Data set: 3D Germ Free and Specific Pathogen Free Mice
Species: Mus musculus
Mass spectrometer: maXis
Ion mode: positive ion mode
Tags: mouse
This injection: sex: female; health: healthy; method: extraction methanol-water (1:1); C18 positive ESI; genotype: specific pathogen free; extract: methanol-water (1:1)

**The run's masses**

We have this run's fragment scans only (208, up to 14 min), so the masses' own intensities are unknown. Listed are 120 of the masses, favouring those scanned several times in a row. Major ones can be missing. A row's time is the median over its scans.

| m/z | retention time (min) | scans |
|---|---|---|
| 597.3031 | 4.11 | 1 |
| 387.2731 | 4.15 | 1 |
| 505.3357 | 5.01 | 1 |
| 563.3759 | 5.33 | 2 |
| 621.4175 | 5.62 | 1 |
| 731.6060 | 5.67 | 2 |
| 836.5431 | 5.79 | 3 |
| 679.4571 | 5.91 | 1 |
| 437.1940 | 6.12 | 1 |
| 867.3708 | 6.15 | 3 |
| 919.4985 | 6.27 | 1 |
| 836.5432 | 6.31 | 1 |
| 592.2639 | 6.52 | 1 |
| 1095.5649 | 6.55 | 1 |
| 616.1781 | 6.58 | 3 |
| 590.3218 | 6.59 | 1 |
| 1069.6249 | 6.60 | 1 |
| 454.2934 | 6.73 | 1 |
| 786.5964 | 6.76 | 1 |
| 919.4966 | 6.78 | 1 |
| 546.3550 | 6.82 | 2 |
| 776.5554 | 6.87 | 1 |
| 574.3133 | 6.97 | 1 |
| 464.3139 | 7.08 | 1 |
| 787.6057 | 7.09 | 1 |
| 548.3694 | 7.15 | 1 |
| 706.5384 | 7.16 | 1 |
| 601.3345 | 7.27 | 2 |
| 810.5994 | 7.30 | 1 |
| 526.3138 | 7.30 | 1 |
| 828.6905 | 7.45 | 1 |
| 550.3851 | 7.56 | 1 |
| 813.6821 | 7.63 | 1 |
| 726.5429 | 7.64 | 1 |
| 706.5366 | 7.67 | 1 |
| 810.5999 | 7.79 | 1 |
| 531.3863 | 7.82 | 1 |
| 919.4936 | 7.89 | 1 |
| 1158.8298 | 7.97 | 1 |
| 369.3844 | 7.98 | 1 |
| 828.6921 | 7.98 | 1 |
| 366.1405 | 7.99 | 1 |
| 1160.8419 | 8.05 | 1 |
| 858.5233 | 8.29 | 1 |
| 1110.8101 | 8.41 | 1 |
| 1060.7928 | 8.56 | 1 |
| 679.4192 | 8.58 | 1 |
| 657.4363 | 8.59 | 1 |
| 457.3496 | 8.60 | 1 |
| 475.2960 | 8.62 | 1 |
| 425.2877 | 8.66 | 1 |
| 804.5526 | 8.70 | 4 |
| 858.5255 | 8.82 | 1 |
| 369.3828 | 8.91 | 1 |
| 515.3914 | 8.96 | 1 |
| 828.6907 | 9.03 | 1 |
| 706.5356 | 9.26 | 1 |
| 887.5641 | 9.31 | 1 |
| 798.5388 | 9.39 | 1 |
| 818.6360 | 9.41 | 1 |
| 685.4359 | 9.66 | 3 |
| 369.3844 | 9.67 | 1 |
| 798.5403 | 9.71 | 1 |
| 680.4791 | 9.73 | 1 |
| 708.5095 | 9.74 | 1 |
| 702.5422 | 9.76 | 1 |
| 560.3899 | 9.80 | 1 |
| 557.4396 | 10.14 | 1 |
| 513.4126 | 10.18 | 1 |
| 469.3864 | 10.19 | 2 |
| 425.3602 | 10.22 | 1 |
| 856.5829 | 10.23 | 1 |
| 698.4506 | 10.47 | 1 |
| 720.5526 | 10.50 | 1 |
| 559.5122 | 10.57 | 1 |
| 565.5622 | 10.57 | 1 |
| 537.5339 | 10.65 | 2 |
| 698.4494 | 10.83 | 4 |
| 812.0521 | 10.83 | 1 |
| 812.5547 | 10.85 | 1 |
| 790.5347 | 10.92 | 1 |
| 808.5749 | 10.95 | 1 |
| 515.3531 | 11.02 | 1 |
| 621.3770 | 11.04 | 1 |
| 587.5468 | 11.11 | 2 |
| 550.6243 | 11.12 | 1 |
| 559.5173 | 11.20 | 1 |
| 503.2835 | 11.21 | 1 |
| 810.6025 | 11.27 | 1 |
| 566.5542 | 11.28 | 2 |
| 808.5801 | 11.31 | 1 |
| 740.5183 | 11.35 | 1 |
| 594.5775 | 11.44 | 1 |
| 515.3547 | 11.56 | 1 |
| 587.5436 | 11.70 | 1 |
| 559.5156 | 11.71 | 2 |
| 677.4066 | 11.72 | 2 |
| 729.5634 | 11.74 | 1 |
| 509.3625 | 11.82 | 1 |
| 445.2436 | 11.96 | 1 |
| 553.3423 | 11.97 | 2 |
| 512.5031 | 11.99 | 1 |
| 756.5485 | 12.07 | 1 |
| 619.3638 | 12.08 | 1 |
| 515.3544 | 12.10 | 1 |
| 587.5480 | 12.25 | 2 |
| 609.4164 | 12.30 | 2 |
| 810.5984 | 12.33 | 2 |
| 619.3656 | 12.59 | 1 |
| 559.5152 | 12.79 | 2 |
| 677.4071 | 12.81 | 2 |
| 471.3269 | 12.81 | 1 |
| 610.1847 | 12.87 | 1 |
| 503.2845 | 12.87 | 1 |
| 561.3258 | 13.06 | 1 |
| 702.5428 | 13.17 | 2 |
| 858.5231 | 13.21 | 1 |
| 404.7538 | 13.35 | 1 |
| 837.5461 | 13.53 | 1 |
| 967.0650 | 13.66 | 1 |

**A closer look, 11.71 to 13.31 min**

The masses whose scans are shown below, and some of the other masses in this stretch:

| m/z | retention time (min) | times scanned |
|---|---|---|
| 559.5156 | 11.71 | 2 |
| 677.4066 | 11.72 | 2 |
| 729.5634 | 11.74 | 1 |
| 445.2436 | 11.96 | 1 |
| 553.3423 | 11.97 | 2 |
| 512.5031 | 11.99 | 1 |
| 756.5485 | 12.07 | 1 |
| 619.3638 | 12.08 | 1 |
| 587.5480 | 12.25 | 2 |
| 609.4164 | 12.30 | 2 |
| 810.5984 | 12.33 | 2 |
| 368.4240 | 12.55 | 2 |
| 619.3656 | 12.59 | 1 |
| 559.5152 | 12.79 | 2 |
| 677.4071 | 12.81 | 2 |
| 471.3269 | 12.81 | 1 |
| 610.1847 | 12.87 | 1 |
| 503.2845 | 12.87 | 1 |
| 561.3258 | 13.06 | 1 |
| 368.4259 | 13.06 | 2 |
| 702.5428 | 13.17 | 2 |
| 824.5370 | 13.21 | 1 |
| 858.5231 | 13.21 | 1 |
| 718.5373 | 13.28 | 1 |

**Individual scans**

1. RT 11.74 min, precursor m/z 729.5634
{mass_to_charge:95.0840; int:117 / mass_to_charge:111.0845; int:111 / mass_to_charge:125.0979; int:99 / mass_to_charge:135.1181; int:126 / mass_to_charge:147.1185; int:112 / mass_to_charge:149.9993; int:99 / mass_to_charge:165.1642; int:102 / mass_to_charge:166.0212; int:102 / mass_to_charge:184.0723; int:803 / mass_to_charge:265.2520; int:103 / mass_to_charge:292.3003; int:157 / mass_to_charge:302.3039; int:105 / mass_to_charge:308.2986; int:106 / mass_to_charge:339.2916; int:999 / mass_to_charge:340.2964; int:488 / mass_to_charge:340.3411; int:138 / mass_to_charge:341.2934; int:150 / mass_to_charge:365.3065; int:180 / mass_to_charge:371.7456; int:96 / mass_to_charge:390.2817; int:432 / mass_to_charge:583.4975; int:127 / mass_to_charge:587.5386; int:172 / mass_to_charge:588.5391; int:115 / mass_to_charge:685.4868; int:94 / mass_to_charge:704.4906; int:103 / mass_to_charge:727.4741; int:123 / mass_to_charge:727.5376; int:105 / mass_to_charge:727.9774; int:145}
Low-mass fragments fit 165.1642 C12H21+.

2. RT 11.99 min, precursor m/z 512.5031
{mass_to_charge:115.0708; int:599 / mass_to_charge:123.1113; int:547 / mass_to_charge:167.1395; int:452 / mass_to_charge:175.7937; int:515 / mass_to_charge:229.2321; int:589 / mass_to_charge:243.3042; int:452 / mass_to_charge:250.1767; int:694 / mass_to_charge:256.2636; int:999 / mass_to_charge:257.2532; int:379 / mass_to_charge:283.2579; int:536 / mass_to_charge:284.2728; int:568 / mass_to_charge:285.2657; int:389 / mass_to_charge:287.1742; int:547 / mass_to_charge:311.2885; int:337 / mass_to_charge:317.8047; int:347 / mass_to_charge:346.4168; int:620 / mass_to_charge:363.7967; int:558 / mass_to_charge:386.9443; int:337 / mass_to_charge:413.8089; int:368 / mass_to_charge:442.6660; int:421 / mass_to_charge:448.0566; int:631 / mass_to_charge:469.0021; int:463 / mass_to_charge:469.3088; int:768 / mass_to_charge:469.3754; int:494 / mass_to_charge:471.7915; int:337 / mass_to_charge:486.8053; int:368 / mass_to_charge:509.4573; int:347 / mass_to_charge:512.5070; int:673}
Tentative composition C32H66NO3+. Much of the strong signal is not assigned to this ion.

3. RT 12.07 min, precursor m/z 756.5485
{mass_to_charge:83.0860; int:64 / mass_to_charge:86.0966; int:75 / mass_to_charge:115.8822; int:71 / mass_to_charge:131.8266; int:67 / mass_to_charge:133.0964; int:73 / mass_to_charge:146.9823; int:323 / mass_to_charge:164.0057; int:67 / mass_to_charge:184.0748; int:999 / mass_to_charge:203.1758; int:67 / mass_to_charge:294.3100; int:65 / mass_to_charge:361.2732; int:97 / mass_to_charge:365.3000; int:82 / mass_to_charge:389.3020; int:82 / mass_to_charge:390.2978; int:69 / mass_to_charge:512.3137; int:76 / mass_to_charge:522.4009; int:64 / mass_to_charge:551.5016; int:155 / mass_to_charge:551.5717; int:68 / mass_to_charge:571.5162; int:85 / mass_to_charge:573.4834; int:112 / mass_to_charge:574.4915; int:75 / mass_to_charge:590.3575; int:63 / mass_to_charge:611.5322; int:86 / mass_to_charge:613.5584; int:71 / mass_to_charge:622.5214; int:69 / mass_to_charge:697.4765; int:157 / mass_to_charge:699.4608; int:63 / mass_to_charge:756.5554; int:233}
Neutral losses: C3H9N to 697.4765. Low-mass fragments fit 133.0964 C5H13N2O2+, 86.0966 C5H12N+, 83.0860 C6H11+.

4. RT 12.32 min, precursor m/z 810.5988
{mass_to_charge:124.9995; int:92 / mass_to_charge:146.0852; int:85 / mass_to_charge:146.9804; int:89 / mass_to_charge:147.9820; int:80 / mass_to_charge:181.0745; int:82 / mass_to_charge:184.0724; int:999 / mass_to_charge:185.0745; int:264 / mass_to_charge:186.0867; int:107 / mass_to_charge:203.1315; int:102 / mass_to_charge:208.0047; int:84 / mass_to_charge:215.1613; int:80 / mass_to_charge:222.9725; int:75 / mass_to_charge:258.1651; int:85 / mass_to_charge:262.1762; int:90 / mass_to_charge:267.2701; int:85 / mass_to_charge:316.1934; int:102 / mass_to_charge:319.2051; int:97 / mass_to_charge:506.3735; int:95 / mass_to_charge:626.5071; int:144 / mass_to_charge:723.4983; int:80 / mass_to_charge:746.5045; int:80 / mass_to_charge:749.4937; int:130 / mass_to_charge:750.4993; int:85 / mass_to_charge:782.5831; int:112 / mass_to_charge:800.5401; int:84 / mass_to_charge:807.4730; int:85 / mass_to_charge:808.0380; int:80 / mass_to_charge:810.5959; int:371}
Likely the lipid PC 38:4 (C46H84NO8P, [M+H]+).
Peaks: 810.5959 C46H85NO8P+ precursor; 782.5831 C45H83O8P+•; 723.4983 C41H72O8P+ (loss of C5H13N); 203.1315 C13H17NO+•; 124.9995 C2H6O4P+

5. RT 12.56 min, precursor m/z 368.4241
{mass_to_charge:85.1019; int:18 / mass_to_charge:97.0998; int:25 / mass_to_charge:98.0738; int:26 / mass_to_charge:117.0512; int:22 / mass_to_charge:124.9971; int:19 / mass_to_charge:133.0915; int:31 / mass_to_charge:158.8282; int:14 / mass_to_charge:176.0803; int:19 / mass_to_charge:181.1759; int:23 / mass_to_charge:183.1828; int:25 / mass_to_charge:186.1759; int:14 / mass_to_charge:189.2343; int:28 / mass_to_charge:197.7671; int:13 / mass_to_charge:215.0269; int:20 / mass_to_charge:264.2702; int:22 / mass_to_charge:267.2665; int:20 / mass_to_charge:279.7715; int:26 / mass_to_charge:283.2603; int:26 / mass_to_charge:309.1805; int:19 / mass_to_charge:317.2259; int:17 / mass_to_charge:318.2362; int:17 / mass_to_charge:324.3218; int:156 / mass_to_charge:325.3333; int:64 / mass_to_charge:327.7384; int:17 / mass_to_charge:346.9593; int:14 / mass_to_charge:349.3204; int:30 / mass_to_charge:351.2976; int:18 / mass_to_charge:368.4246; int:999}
Tentative composition C25H54N+. This scan alone may not settle the call.

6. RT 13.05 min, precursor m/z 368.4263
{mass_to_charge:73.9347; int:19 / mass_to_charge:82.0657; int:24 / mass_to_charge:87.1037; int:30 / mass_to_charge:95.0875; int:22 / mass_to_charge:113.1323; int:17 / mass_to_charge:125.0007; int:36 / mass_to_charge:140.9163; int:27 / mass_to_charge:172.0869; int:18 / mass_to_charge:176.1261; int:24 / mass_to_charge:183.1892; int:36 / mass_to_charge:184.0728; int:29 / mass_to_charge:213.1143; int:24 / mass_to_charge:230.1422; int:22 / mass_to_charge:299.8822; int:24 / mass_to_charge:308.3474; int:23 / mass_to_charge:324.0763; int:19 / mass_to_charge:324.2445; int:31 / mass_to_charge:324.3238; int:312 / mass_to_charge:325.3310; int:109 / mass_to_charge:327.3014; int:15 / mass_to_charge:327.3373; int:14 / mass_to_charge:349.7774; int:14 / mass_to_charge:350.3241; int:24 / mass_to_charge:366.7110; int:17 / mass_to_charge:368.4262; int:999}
Tentative composition C25H54N+. This scan alone may not settle the call.

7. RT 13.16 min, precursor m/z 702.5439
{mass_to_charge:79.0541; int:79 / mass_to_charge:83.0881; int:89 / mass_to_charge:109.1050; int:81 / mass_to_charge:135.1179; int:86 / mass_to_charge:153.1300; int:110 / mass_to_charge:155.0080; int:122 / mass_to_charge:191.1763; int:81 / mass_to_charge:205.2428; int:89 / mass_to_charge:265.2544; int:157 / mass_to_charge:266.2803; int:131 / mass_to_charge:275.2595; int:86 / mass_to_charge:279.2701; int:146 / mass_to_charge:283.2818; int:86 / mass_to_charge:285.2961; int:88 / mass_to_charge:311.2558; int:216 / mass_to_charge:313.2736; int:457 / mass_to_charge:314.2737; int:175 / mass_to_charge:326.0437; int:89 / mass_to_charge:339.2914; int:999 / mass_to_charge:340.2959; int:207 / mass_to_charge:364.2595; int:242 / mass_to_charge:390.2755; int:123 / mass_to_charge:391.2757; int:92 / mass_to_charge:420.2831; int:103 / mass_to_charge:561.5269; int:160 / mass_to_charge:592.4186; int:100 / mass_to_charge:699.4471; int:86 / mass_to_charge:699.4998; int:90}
Ion formula C39H77NO7P+; adduct and structure open.
Peaks: 561.5269 C37H69O3+; 390.2755 C20H41NO4P+; 364.2595 C18H39NO4P+; 313.2736 C19H37O3+; 275.2595 C16H35O3+; 79.0541 C6H7+

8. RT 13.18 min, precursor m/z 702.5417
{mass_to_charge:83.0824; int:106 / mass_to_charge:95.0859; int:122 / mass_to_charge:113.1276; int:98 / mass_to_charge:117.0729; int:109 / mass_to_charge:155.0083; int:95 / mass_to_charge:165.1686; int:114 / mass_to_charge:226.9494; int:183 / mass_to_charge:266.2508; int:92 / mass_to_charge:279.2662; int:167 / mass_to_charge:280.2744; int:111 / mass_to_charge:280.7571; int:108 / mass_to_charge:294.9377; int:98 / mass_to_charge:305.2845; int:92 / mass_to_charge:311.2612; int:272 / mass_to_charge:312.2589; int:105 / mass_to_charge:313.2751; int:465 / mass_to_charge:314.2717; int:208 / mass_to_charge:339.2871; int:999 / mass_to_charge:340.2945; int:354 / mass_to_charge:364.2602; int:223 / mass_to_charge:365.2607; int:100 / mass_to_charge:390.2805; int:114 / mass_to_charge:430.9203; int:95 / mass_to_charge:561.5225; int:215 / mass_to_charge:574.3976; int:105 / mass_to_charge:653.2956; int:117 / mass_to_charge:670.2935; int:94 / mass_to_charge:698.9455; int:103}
Ion formula C39H77NO7P+; adduct and structure open.

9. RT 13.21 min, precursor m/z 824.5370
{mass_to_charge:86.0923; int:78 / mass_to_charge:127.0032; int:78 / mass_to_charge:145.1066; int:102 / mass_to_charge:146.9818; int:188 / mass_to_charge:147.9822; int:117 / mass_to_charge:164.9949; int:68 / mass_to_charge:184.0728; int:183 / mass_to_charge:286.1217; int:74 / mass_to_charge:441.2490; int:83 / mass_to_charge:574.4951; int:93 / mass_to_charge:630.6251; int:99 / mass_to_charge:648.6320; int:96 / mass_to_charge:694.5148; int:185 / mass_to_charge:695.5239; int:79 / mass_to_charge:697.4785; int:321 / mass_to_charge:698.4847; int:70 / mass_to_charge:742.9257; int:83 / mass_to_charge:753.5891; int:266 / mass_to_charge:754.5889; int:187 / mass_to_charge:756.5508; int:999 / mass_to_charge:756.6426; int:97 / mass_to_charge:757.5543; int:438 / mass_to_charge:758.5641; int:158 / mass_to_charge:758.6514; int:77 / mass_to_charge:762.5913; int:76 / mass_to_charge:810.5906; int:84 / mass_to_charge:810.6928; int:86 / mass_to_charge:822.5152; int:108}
Low-mass fragments fit 127.0032 C5H3O4+.

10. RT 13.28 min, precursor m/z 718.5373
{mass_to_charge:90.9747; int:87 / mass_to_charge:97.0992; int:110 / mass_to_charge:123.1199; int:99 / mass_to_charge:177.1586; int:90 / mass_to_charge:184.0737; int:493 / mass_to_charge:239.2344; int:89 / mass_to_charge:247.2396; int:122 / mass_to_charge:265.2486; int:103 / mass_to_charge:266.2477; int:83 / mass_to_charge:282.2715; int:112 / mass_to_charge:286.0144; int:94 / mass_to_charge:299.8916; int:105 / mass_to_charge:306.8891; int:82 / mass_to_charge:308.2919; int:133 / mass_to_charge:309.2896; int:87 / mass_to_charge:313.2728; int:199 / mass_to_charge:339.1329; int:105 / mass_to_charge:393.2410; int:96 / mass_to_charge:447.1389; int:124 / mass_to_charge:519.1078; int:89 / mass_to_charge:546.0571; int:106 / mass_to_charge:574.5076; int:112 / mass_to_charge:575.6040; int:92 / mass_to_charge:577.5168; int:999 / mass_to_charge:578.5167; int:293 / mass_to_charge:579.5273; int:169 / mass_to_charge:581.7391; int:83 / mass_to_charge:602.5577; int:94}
Ion formula C39H77NO8P+; adduct and structure open.
Peaks: 578.5167 C36H68NO4+; 577.5168 C37H69O4+; 313.2728 C19H37O3+; 266.2477 C17H32NO+

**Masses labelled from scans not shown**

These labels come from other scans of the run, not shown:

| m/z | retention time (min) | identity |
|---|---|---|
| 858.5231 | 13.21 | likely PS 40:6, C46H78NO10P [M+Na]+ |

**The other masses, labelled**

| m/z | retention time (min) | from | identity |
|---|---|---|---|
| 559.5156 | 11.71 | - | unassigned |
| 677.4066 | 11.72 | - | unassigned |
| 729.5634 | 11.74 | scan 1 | unassigned |
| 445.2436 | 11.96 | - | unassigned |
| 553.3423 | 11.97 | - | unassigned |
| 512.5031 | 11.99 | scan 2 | tentatively C32H66NO3+ (the spectrum may be mixed) |
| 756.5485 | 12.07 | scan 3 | unassigned |
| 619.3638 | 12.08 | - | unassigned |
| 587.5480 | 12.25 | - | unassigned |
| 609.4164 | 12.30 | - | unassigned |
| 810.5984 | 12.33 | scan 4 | likely PC 38:4, C46H84NO8P [M+H]+ |
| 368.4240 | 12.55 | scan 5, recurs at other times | tentatively C25H54N+ (perhaps background, or a peak's tail) |
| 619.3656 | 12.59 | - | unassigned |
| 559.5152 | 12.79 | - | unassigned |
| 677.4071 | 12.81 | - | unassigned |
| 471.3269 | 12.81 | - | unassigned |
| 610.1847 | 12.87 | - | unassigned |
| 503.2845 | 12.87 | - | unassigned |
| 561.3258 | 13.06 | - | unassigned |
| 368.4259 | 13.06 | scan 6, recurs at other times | tentatively C25H54N+ (perhaps background, or a peak's tail) |
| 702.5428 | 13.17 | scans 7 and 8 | C39H77NO7P+ |
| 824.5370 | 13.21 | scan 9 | unassigned |
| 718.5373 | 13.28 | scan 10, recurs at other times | C39H77NO8P+ (perhaps background, or a peak's tail) |